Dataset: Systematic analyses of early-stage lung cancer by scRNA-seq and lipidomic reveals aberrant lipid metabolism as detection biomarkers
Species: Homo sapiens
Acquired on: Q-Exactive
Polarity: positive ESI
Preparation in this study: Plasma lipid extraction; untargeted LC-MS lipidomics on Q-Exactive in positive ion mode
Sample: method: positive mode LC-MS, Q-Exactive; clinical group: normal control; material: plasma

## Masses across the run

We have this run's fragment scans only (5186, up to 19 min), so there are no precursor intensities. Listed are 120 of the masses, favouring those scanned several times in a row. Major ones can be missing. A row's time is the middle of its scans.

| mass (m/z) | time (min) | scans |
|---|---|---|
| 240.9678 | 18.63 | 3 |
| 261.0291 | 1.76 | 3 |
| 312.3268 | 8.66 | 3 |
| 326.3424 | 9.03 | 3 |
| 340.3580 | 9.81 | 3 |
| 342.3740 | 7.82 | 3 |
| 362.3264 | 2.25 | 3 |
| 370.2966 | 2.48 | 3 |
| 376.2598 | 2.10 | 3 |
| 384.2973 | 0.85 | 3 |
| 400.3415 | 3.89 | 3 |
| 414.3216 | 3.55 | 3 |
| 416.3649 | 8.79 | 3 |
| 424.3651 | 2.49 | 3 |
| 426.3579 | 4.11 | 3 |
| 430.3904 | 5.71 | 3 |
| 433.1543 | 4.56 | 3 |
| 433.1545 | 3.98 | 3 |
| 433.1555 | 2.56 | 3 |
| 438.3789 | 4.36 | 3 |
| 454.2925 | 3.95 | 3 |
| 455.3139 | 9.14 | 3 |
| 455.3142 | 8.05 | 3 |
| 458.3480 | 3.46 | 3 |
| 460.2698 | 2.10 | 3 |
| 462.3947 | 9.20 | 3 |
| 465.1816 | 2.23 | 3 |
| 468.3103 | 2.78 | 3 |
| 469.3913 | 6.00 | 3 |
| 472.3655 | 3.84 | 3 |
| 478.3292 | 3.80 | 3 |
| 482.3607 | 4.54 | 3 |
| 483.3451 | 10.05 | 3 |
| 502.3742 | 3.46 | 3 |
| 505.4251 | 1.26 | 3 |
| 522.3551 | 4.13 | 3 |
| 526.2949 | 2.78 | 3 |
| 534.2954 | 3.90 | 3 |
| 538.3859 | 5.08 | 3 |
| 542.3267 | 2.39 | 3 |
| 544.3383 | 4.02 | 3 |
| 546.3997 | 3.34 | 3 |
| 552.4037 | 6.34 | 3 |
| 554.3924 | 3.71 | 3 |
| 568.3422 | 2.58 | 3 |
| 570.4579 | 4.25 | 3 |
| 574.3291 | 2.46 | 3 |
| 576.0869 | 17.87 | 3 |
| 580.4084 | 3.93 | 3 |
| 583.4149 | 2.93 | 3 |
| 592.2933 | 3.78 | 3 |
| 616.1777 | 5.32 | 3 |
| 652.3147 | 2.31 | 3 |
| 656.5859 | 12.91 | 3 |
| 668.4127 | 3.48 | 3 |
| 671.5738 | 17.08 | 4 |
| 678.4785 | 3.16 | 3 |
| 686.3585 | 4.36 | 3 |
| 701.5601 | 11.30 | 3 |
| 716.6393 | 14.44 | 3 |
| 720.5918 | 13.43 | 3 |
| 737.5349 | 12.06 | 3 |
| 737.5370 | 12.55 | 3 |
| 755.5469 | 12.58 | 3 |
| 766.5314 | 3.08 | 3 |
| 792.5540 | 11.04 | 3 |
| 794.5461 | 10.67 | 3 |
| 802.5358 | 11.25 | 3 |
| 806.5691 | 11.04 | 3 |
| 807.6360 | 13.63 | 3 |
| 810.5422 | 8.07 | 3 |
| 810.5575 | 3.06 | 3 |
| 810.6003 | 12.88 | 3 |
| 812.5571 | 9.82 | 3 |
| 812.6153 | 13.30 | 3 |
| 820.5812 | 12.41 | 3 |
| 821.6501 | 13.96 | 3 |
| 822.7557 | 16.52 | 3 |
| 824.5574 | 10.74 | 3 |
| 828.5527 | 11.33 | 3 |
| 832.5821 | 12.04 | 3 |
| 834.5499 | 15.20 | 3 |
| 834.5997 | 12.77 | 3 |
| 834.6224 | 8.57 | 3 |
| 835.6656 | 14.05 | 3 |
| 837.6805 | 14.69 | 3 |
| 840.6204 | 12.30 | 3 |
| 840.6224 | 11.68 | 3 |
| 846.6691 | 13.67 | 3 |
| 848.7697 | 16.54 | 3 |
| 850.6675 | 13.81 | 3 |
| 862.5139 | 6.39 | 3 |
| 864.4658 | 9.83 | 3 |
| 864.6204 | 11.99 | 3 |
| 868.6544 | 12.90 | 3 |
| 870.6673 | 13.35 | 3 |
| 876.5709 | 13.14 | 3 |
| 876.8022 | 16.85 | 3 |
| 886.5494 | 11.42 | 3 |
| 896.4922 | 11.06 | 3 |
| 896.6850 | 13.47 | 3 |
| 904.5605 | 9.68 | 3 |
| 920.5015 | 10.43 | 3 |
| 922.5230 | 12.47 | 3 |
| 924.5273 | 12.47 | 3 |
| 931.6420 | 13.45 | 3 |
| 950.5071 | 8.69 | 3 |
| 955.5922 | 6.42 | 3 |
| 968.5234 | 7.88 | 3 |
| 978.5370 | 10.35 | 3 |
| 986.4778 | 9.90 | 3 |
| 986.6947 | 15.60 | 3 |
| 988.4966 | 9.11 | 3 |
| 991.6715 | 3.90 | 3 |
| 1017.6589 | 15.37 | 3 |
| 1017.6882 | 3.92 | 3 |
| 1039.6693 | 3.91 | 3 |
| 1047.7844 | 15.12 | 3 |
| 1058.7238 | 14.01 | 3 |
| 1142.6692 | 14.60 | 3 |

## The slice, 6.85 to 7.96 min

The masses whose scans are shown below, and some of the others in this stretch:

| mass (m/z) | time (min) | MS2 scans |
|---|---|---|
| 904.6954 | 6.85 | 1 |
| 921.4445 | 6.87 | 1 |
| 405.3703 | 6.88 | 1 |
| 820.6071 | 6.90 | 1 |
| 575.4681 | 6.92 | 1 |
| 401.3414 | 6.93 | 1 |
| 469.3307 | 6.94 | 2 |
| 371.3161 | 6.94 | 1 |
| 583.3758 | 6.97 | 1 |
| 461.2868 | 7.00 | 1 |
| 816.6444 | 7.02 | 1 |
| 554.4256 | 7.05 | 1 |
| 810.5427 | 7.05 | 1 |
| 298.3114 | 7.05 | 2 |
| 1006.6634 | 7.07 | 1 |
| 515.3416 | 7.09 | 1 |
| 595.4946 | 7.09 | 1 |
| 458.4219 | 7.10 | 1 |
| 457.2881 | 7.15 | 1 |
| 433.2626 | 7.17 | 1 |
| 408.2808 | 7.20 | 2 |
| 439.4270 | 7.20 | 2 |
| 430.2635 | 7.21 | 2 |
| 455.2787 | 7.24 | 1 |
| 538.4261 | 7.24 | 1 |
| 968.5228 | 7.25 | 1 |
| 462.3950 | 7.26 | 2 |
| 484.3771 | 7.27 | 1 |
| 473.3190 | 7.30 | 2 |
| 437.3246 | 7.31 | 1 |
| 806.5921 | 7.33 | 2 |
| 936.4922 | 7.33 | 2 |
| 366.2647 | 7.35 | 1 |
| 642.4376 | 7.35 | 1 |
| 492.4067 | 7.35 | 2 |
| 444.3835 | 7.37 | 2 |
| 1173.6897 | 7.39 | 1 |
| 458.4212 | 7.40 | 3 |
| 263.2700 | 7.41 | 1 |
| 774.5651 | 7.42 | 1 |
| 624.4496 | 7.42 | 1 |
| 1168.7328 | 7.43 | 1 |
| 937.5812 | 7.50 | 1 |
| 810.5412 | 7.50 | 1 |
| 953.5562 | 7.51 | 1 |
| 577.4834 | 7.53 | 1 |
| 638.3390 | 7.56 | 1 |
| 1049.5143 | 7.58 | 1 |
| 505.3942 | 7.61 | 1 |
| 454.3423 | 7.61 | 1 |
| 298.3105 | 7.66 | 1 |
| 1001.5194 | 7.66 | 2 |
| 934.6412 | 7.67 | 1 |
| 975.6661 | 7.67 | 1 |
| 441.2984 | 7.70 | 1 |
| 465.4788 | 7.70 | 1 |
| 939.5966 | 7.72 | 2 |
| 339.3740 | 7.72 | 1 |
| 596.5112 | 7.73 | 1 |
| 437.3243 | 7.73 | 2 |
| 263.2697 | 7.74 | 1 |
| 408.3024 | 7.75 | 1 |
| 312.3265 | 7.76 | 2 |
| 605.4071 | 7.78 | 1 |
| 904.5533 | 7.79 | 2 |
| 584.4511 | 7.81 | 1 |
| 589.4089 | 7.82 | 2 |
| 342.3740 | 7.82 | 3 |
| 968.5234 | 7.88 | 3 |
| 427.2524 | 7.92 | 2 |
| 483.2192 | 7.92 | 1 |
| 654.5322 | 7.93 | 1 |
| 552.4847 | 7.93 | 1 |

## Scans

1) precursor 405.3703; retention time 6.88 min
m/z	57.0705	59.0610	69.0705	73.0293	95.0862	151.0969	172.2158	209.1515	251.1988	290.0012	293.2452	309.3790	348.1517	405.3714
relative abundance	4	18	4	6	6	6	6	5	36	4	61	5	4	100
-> By mass alone: 95.0862 C7H11+, 73.0293 C3H5O2+, 69.0705 C5H9+, 59.0610 C2H7N2+, 57.0705 C4H9+. Candidate ion formulas, none certain: C22H49N2O4+ 0.09.

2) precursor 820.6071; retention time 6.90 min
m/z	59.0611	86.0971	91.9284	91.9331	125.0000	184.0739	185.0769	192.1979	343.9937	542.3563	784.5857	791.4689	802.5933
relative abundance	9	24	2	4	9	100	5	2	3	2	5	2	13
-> By mass alone: 86.0971 C5H12N+, 59.0611 C2H7N2+.

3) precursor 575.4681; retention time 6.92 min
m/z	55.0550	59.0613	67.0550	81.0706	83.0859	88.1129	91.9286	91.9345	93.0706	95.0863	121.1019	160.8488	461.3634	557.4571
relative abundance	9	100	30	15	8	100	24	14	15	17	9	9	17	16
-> Best ion formula, uncertain: C36H63O5+. This scan alone may not settle the call. Much of the strong signal is not assigned to this ion.

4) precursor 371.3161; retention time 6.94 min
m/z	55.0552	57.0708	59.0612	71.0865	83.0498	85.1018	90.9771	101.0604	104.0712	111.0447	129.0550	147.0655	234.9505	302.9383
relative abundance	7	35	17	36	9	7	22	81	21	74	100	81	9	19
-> [M+H]+ of C22H42O4; probably Di(2-ethylhexyl) adipate, CCCCC(CC)COC(=O)CCCCC(=O)OCC(CC)CCCC or a near isomer. Estimated probability 0.87. Class: Fatty Acyls.
Structure candidates for C22H42O4 [M+H]+, most likely first: Di(2-ethylhexyl) adipate, CCCCC(CC)COC(=O)CCCCC(=O)OCC(CC)CCCC: 0.43; other: 0.57
Annotated peaks: m/z 55.0552 C4H7+; m/z 57.0708 C4H9+; m/z 71.0865 C5H11+; m/z 83.0498 C5H7O+; m/z 85.1018 C6H13+; m/z 101.0604 C5H9O2+; m/z 111.0447 C6H7O2+; m/z 129.0550 C6H9O3+; m/z 147.0655 C6H11O4+

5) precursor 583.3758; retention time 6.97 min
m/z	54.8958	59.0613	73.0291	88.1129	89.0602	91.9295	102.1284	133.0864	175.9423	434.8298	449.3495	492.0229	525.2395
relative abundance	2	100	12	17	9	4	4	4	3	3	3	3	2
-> Best ion formula, uncertain: C30H57NaO7P+. This ion alone may not settle the call. Much of the strong signal is not assigned to this ion.

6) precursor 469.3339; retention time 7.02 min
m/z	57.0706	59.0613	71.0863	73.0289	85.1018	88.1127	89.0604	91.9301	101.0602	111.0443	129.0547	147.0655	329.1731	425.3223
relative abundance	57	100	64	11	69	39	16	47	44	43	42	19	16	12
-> By mass alone: 89.0604 C4H9O2+, 88.1127 C5H14N+, 85.1018 C6H13+, 73.0289 C3H5O2+, 71.0863 C5H11+, 59.0613 C2H7N2+, 57.0706 C4H9+. Possible markers: 89.0604 (polyethylene glycol unit).

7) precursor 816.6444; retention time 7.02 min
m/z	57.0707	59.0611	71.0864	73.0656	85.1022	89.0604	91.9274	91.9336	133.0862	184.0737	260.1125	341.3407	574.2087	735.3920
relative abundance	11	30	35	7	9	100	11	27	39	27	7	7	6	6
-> Tentatively CCCCCCCCCCCCCCCCCCOCCOCCOCCOCCOCCOCCOCCOCCOCCOCCOCCOCCO or a related isomer (C42H86O13, [M+NH4]+). Estimated probability 0.51. Class: Organooxygen compounds.
Annotated peaks: m/z 57.0707 C4H9+; m/z 71.0864 C5H11+; m/z 73.0656 C4H9O+; m/z 85.1022 C6H13+; m/z 89.0604 C4H9O2+; m/z 133.0862 C6H13O3+; m/z 260.1125 C11H18NO6+; m/z 341.3407 C22H45O2+

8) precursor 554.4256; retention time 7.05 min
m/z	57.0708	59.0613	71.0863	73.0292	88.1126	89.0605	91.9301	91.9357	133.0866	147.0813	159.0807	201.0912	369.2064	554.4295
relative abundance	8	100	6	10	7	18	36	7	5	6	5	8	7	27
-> By mass alone: 89.0605 C4H9O2+, 88.1126 C5H14N+, 73.0292 C3H5O2+, 71.0863 C5H11+, 59.0613 C2H7N2+, 57.0708 C4H9+. Possible markers: 89.0605 (polyethylene glycol unit).

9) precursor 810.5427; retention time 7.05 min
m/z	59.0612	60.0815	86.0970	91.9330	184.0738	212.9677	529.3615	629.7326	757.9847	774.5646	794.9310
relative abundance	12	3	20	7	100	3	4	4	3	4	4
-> By mass alone: 86.0970 C5H12N+, 59.0612 C2H7N2+.

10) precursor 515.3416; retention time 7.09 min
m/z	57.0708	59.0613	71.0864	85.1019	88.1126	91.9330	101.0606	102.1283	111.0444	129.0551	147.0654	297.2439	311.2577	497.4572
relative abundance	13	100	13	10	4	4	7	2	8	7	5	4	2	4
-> By mass alone: 85.1019 C6H13+, 71.0864 C5H11+, 59.0613 C2H7N2+, 57.0708 C4H9+.

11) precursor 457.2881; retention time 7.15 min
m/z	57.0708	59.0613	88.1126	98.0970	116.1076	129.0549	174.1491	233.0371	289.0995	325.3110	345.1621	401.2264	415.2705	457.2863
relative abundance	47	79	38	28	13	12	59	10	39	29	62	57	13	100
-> Precursor loses C4H8 to 401.2264. By mass alone: 98.0970 C6H12N+, 88.1126 C5H14N+, 59.0613 C2H7N2+, 57.0708 C4H9+.

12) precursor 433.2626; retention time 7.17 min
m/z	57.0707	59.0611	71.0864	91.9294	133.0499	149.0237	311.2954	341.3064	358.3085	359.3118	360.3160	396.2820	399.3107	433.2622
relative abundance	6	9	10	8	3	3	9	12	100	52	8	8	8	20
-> By mass alone: 71.0864 C5H11+, 59.0611 C2H7N2+, 57.0707 C4H9+.

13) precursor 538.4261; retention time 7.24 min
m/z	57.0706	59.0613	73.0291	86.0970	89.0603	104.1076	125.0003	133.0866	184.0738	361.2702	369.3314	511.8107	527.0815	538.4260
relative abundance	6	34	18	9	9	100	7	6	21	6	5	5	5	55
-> Tentatively the lipid LPC O-20:0 (C28H60NO6P, [M+H]+). Estimated probability 0.59.
Annotated peaks: m/z 57.0706 C4H9+; m/z 73.0291 C3H5O2+; m/z 86.0970 C5H12N+; m/z 104.1076 C5H14NO+; m/z 125.0003 C2H6O4P+; m/z 184.0738 C5H15NO4P+; m/z 538.4260 precursor

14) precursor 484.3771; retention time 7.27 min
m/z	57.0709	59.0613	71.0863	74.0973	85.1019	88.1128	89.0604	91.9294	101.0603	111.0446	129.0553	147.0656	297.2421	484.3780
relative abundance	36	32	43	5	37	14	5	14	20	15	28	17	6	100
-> Best ion formula, uncertain: C29H51NNaO3+. This ion alone may not settle the call. Estimated probability 0.84.
Annotated peaks: m/z 57.0709 C4H9+; m/z 71.0863 C5H11+; m/z 74.0973 C4H12N+; m/z 85.1019 C6H13+; m/z 88.1128 C5H14N+; m/z 101.0603 C5H9O2+; m/z 111.0446 C6H7O2+; m/z 129.0553 C6H9O3+; m/z 484.3780 precursor

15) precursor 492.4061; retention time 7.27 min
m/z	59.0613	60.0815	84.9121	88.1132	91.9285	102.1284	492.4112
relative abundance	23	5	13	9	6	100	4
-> Best ion formula, uncertain: C30H54NO4+. Estimated probability 0.65.
Annotated peaks: m/z 60.0815 C3H10N+; m/z 88.1132 C5H14N+; m/z 102.1284 C6H16N+; m/z 492.4112 precursor

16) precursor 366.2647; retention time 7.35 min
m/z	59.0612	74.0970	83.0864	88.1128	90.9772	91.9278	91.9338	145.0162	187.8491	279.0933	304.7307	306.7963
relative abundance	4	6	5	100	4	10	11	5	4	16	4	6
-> By mass alone: 88.1128 C5H14N+, 83.0864 C6H11+, 74.0970 C4H12N+. Candidate ion formulas, none certain: C21H36NO4+ 0.29.

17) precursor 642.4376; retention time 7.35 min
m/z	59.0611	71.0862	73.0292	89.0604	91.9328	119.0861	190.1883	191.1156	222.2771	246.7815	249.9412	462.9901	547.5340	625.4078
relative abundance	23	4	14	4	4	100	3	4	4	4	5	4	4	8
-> By mass alone: 119.0861 C9H11+, 73.0292 C3H5O2+, 59.0611 C2H7N2+.

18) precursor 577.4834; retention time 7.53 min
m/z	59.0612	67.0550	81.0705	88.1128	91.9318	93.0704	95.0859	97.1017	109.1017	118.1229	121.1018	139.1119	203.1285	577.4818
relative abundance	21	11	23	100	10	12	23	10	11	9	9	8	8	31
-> Best ion formula, uncertain: C36H65O5+. This ion alone may not settle the call. Much of the strong signal is not assigned to this ion.

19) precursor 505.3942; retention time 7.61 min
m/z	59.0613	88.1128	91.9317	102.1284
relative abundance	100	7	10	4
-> By mass alone: 88.1128 C5H14N+, 59.0613 C2H7N2+.

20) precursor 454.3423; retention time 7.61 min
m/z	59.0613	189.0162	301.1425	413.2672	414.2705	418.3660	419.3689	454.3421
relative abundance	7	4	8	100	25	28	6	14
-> Precursor loses HCl to 418.3660. By mass alone: 59.0613 C2H7N2+.

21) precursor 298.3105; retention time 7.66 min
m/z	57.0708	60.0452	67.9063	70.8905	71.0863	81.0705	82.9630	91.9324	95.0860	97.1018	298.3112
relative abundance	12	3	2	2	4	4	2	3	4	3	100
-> Ion C19H40NO+, likely [M+H]+ of C19H39NO; structure open. Estimated probability 0.86.
Annotated peaks: m/z 57.0708 C4H9+; m/z 60.0452 C2H6NO+; m/z 71.0863 C5H11+; m/z 81.0705 C6H9+; m/z 95.0860 C7H11+; m/z 97.1018 C7H13+; m/z 298.3112 precursor

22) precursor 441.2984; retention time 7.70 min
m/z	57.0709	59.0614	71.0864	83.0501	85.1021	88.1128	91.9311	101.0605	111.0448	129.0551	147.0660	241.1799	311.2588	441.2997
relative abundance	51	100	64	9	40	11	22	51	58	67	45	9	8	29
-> The ion is C26H42NaO4+. Estimated probability 0.92. Class: Benzene and substituted derivatives. This ion alone may not settle the call.
Annotated peaks: m/z 57.0709 C4H9+; m/z 71.0864 C5H11+; m/z 83.0501 C5H7O+; m/z 85.1021 C6H13+; m/z 101.0605 C5H9O2+; m/z 111.0448 C6H7O2+; m/z 129.0551 C6H9O3+; m/z 147.0660 C6H11O4+; m/z 441.2997 precursor

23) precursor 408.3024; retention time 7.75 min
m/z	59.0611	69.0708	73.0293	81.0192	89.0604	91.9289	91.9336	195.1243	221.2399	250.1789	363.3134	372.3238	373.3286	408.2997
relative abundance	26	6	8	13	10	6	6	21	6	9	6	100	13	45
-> By mass alone: 89.0604 C4H9O2+, 73.0293 C3H5O2+, 69.0708 C5H9+, 59.0611 C2H7N2+.

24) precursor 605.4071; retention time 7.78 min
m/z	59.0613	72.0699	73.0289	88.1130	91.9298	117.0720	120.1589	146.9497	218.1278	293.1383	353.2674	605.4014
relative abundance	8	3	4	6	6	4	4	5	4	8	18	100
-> By mass alone: 88.1130 C5H14N+, 73.0289 C3H5O2+, 59.0613 C2H7N2+.

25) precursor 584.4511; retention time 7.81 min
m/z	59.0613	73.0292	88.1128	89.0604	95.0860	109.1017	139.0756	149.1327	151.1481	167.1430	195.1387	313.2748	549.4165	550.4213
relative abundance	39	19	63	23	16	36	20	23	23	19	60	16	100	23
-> Best ion formula, uncertain: C33H62NO7+. Estimated probability 0.78.
Annotated peaks: m/z 73.0292 C3H5O2+; m/z 95.0860 C7H11+; m/z 109.1017 C8H13+; m/z 139.0756 C8H11O2+; m/z 149.1327 C11H17+; m/z 151.1481 C11H19+; m/z 167.1430 C11H19O+; m/z 195.1387 C12H19O2+; m/z 313.2748 C19H37O3+; m/z 549.4165 C33H57O6+ (H2O + NH3 lost)

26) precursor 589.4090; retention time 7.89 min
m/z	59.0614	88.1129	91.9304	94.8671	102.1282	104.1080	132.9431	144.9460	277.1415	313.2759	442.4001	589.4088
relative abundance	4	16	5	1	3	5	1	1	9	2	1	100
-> Best ion formula, uncertain: C33H58NaO7+. This ion alone may not settle the call.

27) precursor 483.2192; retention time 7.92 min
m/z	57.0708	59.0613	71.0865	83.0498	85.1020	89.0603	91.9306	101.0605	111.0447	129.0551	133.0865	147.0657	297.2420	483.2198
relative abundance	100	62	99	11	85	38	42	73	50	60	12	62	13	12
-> By mass alone: 89.0603 C4H9O2+, 85.1020 C6H13+, 71.0865 C5H11+, 59.0613 C2H7N2+, 57.0708 C4H9+. Possible markers: 89.0603 (polyethylene glycol unit). Candidate ion formulas, none certain: C19H35N2O12+ 0.24.

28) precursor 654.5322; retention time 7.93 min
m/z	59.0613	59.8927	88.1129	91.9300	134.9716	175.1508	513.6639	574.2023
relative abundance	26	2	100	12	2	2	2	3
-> By mass alone: 88.1129 C5H14N+, 59.0613 C2H7N2+.

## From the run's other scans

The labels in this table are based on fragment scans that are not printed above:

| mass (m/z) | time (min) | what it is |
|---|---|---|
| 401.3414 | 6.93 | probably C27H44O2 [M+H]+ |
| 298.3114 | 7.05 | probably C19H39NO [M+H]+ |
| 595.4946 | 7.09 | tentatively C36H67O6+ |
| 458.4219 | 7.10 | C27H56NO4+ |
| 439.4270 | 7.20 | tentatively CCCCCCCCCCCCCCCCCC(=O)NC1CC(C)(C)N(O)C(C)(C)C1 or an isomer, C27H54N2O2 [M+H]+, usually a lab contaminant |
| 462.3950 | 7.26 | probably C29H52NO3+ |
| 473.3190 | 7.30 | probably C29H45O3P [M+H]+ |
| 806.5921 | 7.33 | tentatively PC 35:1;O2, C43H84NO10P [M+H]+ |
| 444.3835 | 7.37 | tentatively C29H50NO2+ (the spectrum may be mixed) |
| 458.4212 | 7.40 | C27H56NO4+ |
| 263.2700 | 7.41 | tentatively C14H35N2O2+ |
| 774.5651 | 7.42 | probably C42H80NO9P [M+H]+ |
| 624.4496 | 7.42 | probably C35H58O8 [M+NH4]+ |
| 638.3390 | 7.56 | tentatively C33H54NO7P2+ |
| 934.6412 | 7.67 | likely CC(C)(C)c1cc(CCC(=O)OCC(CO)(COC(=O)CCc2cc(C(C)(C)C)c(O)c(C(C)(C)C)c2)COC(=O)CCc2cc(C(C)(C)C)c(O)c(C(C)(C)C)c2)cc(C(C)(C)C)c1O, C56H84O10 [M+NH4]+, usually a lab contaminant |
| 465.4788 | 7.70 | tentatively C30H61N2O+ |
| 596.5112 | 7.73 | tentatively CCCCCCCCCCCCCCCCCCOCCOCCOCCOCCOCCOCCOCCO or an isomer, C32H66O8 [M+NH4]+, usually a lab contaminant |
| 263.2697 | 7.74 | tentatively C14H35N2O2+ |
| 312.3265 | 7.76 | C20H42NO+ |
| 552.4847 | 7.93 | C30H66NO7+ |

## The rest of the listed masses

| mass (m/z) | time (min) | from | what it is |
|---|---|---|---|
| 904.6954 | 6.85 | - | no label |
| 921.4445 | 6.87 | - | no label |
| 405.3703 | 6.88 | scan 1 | no label |
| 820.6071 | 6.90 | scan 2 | no label |
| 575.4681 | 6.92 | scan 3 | tentatively C36H63O5+ (the spectrum may be mixed) |
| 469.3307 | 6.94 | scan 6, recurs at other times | no label (perhaps background, or a peak's tail) |
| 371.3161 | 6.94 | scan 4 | likely Di(2-ethylhexyl) adipate or an isomer, C22H42O4 [M+H]+, usually a lab contaminant |
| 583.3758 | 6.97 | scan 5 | tentatively C30H57NaO7P+ (the spectrum may be mixed) |
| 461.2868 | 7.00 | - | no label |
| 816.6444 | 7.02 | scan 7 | tentatively CCCCCCCCCCCCCCCCCCOCCOCCOCCOCCOCCOCCOCCOCCOCCOCCOCCOCCO or an isomer, C42H86O13 [M+NH4]+, usually a lab contaminant |
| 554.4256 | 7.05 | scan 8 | no label |
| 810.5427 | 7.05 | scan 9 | no label |
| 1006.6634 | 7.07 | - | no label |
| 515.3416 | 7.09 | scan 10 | no label |
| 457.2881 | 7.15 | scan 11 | no label |
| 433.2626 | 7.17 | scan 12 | no label |
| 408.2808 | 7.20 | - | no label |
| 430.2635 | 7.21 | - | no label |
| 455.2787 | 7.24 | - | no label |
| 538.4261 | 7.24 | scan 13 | tentatively LPC O-20:0, C28H60NO6P [M+H]+ |
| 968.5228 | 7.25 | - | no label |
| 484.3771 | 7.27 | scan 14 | tentatively C29H51NNaO3+ |
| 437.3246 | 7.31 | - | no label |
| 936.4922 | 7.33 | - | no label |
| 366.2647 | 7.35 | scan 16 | no label |
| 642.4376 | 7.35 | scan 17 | no label |
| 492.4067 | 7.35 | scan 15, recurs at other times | tentatively C30H54NO4+ (perhaps background, or a peak's tail) |
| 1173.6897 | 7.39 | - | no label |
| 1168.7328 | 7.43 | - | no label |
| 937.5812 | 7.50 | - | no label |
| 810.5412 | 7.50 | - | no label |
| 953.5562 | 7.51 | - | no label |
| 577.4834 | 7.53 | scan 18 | tentatively C36H65O5+ (the spectrum may be mixed) |
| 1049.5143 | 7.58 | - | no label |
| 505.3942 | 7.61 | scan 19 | no label |
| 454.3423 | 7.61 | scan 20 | no label |
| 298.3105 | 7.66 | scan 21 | probably C19H39NO [M+H]+ |
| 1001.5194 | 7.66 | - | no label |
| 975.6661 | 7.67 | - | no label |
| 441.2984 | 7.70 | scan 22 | probably C26H42NaO4+ |
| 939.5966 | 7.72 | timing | probably [M+Na]+ of the molecule that gives 934.6412 (C56H84O10), usually a lab contaminant |
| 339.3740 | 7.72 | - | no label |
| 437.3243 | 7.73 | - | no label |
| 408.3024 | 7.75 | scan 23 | no label |
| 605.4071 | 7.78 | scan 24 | no label |
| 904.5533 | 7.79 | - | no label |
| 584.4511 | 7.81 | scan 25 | tentatively C33H62NO7+ |
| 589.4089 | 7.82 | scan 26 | tentatively C33H58NaO7+ |
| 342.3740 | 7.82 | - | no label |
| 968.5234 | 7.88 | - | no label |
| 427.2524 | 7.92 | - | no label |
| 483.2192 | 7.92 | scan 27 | no label |
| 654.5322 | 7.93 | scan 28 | no label |

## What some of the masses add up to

- At 7.67 min, 2 masses probably come from one molecule, likely CC(C)(C)c1cc(CCC(=O)OCC(CO)(COC(=O)CCc2cc(C(C)(C)C)c(O)c(C(C)(C)C)c2)COC(=O)CCc2cc(C(C)(C)C)c(O)c(C(C)(C)C)c2)cc(C(C)(C)C)c1O (C56H84O10), usually a lab contaminant: 934.6412 [M+NH4]+ and 939.5966 [M+Na]+.